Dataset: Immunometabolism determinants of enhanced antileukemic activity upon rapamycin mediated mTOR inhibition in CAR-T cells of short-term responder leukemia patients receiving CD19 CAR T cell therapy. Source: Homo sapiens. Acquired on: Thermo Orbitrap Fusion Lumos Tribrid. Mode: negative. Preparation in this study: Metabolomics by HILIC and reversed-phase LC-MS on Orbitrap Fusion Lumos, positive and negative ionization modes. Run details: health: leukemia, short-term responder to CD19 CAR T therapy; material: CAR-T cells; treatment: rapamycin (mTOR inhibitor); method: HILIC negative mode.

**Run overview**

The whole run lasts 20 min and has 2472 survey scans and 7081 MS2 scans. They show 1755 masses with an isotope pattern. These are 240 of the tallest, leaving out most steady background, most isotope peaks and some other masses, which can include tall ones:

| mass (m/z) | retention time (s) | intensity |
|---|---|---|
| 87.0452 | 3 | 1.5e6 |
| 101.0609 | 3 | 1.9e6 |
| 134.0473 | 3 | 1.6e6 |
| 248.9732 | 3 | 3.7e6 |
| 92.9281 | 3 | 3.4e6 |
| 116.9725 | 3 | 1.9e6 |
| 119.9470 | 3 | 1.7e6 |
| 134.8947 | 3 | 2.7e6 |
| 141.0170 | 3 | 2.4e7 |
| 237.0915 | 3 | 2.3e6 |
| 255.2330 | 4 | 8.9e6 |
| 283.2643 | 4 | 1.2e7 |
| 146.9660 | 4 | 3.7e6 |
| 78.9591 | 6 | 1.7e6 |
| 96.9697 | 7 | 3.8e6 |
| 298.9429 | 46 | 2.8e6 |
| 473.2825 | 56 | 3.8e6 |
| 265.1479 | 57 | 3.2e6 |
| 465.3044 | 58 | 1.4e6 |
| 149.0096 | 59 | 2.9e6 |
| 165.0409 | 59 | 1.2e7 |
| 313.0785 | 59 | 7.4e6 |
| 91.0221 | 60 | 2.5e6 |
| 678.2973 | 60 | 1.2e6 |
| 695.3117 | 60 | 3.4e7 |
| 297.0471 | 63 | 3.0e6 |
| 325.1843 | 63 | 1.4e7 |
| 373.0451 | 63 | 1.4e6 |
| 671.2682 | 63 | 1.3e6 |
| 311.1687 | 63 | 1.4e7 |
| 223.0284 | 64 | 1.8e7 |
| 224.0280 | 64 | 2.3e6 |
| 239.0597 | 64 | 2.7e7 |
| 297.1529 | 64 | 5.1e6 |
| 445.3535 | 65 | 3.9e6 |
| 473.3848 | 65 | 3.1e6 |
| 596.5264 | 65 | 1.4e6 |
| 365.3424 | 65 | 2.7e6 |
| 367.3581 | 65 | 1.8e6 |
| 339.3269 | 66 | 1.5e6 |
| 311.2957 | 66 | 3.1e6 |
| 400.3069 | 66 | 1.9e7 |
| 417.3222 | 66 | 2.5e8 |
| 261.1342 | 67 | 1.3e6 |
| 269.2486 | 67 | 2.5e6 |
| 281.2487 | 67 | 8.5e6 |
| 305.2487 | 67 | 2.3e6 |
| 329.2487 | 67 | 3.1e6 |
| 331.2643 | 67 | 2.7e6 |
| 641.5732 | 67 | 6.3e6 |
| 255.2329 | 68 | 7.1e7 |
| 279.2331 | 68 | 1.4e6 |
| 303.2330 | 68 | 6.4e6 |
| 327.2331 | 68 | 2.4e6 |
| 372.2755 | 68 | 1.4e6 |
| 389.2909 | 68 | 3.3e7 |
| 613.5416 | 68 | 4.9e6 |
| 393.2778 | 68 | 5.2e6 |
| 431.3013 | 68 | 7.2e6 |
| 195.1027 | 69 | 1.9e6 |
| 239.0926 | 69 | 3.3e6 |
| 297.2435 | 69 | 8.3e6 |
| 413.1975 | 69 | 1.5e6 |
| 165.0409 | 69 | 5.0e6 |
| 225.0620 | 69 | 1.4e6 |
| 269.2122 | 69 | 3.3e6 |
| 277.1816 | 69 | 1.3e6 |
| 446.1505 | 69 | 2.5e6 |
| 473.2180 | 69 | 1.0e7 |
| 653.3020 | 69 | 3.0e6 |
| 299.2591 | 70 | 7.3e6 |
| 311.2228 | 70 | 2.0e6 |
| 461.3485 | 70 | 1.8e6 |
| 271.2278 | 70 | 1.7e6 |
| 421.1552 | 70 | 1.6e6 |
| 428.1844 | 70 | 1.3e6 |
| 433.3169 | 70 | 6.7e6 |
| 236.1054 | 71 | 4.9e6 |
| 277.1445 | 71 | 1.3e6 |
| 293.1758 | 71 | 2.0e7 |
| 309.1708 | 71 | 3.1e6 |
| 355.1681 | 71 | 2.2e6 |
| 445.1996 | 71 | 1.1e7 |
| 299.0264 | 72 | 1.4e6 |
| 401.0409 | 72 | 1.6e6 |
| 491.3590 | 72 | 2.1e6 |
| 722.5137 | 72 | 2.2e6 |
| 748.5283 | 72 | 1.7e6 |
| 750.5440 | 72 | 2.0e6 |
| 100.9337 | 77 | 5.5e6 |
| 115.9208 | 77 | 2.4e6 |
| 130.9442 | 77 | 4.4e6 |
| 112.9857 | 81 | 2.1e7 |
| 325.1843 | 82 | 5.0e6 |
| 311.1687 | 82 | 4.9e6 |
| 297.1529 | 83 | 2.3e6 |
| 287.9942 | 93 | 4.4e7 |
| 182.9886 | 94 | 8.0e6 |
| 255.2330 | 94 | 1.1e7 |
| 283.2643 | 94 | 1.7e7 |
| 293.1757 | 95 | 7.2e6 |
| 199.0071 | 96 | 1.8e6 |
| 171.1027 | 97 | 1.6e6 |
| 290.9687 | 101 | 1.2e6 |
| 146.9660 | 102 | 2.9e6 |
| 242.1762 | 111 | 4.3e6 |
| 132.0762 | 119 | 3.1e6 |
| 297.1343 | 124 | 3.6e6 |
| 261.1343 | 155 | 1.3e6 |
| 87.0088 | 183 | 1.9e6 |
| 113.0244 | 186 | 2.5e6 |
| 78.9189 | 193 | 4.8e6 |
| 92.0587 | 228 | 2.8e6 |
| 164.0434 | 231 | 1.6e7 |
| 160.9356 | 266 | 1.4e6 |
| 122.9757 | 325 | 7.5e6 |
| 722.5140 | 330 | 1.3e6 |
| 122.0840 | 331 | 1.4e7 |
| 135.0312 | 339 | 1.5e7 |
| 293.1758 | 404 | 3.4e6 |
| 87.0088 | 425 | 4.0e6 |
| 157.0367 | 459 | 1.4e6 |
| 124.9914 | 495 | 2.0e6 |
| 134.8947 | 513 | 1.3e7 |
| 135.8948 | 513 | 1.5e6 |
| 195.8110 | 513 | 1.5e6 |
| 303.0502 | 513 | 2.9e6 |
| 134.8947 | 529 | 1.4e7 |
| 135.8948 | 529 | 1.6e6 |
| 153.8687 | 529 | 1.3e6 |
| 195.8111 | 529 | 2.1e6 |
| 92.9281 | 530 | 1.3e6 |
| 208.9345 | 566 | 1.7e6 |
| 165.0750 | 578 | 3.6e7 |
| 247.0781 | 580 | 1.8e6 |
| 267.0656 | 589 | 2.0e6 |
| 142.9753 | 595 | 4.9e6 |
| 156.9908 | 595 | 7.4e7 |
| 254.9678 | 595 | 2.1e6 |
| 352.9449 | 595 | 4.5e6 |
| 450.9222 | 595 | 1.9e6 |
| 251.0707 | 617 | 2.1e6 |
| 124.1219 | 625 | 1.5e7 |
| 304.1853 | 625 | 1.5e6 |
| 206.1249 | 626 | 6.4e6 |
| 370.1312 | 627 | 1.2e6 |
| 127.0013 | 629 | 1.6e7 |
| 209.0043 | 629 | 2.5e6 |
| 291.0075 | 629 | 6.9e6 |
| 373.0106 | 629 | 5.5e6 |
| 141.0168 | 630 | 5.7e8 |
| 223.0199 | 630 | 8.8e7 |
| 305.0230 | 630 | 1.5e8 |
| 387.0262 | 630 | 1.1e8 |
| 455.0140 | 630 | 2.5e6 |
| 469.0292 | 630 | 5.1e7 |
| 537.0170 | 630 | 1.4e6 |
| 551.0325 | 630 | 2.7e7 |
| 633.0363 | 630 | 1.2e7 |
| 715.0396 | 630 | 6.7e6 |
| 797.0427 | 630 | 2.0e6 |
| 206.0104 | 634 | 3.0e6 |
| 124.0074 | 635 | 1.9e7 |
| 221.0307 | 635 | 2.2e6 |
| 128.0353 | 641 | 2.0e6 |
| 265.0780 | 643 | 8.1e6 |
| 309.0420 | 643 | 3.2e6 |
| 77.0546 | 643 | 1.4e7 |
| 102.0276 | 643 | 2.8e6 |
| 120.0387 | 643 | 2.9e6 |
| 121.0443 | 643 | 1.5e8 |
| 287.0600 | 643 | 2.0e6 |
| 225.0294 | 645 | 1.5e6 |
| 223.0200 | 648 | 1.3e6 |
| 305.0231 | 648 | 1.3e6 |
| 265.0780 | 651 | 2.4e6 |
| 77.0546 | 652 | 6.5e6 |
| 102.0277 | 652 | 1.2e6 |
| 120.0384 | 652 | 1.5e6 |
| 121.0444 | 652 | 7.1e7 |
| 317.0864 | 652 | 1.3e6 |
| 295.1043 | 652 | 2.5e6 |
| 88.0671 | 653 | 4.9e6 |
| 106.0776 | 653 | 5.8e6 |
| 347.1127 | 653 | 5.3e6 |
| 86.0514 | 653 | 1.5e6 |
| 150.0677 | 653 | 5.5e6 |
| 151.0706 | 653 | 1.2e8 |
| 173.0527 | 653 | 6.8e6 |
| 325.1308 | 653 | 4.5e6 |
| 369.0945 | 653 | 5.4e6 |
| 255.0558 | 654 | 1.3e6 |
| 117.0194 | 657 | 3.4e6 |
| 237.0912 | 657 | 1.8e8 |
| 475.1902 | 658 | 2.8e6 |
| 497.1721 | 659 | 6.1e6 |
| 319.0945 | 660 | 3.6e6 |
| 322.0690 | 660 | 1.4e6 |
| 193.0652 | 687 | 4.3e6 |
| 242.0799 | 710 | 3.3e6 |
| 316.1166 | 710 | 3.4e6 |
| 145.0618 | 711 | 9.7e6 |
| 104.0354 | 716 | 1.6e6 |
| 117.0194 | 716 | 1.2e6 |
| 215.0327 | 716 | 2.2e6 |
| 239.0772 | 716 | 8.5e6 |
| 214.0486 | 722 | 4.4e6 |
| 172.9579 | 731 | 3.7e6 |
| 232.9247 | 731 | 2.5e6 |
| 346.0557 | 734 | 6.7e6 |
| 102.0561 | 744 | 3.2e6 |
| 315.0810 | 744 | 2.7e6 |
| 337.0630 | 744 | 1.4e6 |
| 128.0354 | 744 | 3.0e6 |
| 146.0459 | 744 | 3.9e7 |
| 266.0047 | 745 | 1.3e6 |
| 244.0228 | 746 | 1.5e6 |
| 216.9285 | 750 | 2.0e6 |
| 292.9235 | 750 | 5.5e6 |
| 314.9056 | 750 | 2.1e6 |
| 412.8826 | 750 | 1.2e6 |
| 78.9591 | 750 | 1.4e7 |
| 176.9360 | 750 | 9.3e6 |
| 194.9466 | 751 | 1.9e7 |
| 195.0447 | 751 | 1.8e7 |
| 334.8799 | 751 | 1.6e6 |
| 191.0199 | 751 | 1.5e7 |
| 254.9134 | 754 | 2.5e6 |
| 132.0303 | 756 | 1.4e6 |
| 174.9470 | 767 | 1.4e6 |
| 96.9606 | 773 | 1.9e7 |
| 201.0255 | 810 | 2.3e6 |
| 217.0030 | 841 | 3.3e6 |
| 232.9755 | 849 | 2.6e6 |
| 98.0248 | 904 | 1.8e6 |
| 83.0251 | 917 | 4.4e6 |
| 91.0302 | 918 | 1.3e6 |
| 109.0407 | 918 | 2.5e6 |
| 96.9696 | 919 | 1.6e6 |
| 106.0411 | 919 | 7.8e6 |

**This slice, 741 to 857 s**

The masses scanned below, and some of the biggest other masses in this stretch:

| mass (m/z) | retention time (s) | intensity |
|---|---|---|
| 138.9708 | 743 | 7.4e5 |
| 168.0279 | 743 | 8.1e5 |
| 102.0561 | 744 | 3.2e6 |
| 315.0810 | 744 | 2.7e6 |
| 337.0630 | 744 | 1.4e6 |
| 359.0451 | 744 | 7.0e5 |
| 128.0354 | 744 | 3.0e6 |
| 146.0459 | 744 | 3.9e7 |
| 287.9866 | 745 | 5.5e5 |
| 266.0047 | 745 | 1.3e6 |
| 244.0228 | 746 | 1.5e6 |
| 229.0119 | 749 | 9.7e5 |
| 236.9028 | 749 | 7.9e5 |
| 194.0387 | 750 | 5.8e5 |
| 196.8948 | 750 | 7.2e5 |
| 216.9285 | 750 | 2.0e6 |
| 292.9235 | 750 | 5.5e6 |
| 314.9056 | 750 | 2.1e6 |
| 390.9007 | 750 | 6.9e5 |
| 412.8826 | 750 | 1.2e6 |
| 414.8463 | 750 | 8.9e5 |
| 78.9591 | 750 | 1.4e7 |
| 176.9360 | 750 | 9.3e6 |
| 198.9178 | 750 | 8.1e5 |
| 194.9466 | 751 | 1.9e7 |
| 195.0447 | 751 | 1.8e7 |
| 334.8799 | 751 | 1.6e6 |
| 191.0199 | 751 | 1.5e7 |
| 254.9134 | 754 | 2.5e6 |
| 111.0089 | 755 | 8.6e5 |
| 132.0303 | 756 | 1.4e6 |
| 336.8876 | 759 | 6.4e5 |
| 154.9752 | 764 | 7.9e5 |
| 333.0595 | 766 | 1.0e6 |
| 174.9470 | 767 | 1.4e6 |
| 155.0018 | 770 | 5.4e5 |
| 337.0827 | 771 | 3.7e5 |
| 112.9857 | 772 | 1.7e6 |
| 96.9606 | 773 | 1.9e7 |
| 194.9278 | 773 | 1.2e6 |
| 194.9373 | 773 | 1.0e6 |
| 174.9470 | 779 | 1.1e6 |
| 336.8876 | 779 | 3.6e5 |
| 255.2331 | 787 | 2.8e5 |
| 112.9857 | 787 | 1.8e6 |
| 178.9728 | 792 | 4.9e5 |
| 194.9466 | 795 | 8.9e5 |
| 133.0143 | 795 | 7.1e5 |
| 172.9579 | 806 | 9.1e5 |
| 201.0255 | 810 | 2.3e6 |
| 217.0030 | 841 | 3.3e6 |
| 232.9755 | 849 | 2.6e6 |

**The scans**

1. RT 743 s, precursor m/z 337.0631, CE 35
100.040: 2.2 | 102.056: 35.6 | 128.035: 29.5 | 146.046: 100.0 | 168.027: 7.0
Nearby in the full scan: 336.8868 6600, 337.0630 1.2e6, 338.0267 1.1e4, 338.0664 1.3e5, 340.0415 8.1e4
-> Fragments with one fitting formula: 146.046 C5H8NO4-, 128.035 C5H6NO3-, 102.056 C4H8NO2-. Ranked ion formulas (unconfirmed): C9H13N4O10-, score 0.20.

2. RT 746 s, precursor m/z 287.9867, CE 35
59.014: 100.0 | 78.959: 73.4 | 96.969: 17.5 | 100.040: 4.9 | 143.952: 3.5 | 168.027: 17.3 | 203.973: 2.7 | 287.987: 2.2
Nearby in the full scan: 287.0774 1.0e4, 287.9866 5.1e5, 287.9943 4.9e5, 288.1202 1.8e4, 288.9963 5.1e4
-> Fragments with one fitting formula: 59.014 C2H3O2-. Ranked ion formulas (unconfirmed): C6H12NO6P2S-, score 0.10. The spectrum may be mixed.

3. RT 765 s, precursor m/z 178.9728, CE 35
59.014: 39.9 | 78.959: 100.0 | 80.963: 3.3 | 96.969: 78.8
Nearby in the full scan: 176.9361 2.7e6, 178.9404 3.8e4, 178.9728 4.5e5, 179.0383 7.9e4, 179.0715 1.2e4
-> Reads as salt cluster ion (C2H5O6PNa-). Confidence 0.96.

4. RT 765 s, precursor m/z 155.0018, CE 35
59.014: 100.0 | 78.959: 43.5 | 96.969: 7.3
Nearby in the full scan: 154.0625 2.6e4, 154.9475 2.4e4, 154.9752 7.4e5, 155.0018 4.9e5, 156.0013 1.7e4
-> Likely inorganic or metal-containing ion. Confidence 0.80. The spectrum may be mixed.

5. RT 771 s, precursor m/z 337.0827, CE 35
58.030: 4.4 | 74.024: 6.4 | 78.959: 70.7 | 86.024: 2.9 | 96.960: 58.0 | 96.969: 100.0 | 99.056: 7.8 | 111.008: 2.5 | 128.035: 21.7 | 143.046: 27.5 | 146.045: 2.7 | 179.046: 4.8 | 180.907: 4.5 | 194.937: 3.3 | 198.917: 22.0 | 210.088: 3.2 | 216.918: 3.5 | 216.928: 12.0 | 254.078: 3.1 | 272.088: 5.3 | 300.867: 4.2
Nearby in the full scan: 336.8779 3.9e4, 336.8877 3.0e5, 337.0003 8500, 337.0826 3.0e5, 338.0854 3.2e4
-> Fragments with one fitting formula: 143.046 C5H7N2O3-, 128.035 C5H6NO3-, 99.056 C4H7N2O-, 74.024 C2H4NO2-. The spectrum may be mixed.

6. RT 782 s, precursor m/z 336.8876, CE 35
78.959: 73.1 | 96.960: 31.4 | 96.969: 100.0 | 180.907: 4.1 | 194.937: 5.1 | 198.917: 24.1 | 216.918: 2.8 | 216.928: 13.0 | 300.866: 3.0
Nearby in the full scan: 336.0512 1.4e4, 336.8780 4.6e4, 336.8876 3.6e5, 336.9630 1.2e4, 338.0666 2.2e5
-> Likely inorganic or metal-containing ion. Confidence 0.80.

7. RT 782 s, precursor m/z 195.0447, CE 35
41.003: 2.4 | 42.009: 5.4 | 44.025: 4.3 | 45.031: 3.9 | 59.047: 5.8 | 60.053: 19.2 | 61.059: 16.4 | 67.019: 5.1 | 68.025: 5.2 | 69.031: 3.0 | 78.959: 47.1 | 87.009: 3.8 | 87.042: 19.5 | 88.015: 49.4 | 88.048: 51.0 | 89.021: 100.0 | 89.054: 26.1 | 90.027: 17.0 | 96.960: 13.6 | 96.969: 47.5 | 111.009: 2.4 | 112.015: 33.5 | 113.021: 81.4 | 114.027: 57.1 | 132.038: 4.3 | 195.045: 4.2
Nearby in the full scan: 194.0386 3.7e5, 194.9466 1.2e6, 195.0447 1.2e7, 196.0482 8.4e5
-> Fragments with one fitting formula: 68.025 C2H2N3-.

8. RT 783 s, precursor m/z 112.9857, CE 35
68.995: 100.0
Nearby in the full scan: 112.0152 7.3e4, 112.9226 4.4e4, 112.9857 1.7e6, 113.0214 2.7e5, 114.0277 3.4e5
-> Likely Trifluoroacetic acid, O=C(O)C(F)(F)F (C2HF3O2, [M-H]-). Confidence 0.82. Likely class: Carboxylic acids and derivatives.
Annotated peaks:
68.995 CF3- loss of CO2
Chance of each structure for C2HF3O2 [M-H]-:
Trifluoroacetic acid, O=C(O)C(F)(F)F: 82%
something else: 18%

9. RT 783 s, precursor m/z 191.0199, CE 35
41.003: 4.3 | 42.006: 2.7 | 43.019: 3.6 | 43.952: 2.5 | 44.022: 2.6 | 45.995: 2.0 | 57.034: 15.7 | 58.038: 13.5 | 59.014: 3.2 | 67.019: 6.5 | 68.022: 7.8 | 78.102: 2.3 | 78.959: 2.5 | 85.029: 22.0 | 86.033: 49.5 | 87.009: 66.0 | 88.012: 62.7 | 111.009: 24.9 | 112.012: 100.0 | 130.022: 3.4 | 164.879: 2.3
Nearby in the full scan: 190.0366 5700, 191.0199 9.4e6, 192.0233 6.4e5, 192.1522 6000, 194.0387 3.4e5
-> The ion is C6H7O7-. Much of the strong signal is not assigned to this ion.

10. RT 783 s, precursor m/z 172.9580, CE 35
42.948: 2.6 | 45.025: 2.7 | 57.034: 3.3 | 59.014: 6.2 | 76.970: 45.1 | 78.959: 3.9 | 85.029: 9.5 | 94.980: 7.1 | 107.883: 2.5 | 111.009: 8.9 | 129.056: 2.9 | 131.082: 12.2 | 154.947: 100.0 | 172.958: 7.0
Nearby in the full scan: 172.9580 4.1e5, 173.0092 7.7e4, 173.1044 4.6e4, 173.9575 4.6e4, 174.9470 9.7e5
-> Likely inorganic or metal-containing ion. Confidence 0.80.

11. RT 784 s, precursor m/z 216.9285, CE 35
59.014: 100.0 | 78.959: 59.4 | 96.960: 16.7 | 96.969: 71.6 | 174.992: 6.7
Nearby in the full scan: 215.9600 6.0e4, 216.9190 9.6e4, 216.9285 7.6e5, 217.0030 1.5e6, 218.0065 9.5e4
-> Likely inorganic or metal-containing ion. This scan alone may not settle the call. Confidence 0.78. The spectrum may be mixed.

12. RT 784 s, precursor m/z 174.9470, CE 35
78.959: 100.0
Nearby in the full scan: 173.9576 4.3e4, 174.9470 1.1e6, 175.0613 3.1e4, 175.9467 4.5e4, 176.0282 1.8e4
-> Likely inorganic or metal-containing ion. This scan alone may not settle the call. Confidence 0.78.

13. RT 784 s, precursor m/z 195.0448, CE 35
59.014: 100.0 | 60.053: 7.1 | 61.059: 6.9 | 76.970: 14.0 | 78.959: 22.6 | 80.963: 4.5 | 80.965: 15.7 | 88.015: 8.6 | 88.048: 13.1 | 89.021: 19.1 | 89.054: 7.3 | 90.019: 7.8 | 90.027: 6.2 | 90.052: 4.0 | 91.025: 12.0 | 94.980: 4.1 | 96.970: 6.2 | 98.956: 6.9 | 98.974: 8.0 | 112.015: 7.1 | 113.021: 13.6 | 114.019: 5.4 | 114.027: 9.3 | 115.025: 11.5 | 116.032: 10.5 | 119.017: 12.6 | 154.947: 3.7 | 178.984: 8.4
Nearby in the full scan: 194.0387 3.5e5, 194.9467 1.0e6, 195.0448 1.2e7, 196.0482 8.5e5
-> Fragments with one fitting formula: 59.014 C2H3O2-. Ranked ion formulas (unconfirmed): C5H11N2O4S-, score 0.14.

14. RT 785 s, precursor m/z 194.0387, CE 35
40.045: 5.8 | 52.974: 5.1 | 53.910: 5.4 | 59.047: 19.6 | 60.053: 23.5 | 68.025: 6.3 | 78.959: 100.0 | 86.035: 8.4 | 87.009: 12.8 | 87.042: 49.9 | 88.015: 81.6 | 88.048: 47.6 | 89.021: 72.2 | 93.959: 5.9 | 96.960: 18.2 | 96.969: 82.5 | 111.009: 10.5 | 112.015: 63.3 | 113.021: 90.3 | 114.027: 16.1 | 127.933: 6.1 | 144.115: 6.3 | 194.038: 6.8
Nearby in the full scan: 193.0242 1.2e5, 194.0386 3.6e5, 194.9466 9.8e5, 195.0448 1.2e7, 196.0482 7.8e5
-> Fragments with one fitting formula: 68.025 C2H2N3-.

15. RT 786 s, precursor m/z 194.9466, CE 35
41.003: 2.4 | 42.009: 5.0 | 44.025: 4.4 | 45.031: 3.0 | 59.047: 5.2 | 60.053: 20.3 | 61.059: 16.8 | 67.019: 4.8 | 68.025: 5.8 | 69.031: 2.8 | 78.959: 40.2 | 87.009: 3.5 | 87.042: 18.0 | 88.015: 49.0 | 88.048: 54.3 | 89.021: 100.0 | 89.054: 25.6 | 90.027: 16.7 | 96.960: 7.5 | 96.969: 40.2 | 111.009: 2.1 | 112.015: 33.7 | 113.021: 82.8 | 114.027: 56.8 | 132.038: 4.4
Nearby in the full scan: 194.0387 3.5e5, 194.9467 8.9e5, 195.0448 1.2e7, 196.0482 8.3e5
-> Precursor loses H3PO4 to 96.969. The spectrum may be mixed.

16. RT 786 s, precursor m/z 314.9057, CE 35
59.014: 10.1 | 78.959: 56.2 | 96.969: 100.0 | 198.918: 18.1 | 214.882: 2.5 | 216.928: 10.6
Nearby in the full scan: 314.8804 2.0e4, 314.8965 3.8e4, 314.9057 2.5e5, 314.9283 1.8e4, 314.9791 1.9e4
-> Likely inorganic or metal-containing ion. Confidence 0.80.

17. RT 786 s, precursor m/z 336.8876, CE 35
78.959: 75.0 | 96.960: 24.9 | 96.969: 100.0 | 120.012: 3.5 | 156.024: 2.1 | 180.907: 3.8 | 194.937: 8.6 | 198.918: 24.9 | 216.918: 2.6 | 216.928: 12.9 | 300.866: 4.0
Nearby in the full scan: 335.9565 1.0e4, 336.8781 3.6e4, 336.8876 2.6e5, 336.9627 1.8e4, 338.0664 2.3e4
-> Likely inorganic or metal-containing ion. Confidence 0.80.

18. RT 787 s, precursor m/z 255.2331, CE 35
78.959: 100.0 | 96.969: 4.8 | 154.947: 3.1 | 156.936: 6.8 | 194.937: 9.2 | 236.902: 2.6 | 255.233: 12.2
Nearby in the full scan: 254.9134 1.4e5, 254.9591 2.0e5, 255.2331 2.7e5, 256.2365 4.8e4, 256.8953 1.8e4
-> Tentative composition C16H31O2-. Much of the strong signal is not assigned to this ion. The spectrum may be mixed.

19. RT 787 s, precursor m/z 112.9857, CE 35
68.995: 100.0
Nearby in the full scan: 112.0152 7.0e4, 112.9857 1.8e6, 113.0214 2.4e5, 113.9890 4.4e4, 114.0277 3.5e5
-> Likely Trifluoroacetic acid, O=C(O)C(F)(F)F (C2HF3O2, [M-H]-). Confidence 0.78. Likely class: Carboxylic acids and derivatives. This scan alone may not settle the call.
Annotated peaks:
68.995 CF3- loss of CO2
Chance of each structure for C2HF3O2 [M-H]-:
Trifluoroacetic acid, O=C(O)C(F)(F)F: 78%
something else: 22%

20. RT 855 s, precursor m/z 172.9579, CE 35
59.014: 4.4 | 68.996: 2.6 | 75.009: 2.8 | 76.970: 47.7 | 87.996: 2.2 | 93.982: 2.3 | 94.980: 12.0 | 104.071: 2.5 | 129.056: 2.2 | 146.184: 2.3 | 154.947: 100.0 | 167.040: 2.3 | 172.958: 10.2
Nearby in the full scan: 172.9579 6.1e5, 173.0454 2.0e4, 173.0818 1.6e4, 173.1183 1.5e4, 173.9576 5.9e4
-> Likely inorganic or metal-containing ion. Confidence 0.80.

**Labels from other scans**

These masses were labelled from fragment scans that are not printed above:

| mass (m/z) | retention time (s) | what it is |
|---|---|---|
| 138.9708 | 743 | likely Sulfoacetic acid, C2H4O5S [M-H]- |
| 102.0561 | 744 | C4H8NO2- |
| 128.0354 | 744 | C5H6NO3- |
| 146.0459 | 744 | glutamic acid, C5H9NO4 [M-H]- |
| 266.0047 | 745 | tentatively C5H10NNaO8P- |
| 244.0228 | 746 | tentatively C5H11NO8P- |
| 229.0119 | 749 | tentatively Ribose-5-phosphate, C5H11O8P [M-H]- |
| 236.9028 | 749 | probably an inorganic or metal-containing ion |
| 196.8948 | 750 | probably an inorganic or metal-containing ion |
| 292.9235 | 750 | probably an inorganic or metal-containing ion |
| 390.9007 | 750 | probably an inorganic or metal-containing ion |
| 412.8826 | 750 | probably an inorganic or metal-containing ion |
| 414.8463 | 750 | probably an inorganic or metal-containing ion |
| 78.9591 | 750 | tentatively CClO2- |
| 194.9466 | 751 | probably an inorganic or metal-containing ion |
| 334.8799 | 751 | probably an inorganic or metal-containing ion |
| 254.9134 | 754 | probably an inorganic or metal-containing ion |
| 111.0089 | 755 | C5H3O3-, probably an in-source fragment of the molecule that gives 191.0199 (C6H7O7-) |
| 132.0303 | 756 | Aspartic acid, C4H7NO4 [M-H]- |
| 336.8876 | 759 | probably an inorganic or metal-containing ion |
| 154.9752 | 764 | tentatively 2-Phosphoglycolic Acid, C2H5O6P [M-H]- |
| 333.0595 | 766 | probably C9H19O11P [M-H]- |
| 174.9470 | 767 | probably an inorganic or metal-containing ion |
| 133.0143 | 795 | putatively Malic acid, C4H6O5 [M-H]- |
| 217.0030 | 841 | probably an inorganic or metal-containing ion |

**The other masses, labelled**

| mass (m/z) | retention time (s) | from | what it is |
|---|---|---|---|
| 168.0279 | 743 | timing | probably [M+Na-2H]- of the molecule that gives 146.0459 (glutamic acid) |
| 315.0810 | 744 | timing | probably [2M+Na-2H]- of the molecule that gives 146.0459 (glutamic acid) |
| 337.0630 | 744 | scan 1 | not assigned |
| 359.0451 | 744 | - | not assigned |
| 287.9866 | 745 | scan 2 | not assigned |
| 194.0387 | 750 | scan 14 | not assigned |
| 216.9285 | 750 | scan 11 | probably an inorganic or metal-containing ion |
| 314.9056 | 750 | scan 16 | probably an inorganic or metal-containing ion |
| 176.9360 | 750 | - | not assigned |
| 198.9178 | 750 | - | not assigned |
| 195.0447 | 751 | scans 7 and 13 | not assigned |
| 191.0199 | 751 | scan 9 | probably C6H7O7- (the spectrum may be mixed) |
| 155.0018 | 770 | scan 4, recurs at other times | probably an inorganic or metal-containing ion (perhaps background, or a peak's tail) |
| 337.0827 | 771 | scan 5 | not assigned |
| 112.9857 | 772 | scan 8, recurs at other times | likely Trifluoroacetic acid, C2HF3O2 [M-H]-, usually a lab contaminant (perhaps background, or a peak's tail) |
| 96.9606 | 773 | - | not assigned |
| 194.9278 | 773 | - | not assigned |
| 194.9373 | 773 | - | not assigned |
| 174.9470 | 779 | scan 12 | probably an inorganic or metal-containing ion |
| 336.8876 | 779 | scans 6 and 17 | probably an inorganic or metal-containing ion |
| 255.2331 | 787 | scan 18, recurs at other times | tentatively C16H31O2- (the spectrum may be mixed) (perhaps background, or a peak's tail) |
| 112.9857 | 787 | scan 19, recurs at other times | likely Trifluoroacetic acid, C2HF3O2 [M-H]-, usually a lab contaminant (perhaps background, or a peak's tail) |
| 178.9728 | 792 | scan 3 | probably a salt cluster ion |
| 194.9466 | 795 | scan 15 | not assigned |
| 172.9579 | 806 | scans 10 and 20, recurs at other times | probably an inorganic or metal-containing ion (perhaps background, or a peak's tail) |
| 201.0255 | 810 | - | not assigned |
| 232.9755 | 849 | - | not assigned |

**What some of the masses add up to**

- At 744 s, 3 masses probably come from one molecule, glutamic acid (C5H9NO4): 146.0459 [M-H]-, 168.0279 [M+Na-2H]- and 315.0810 [2M+Na-2H]-.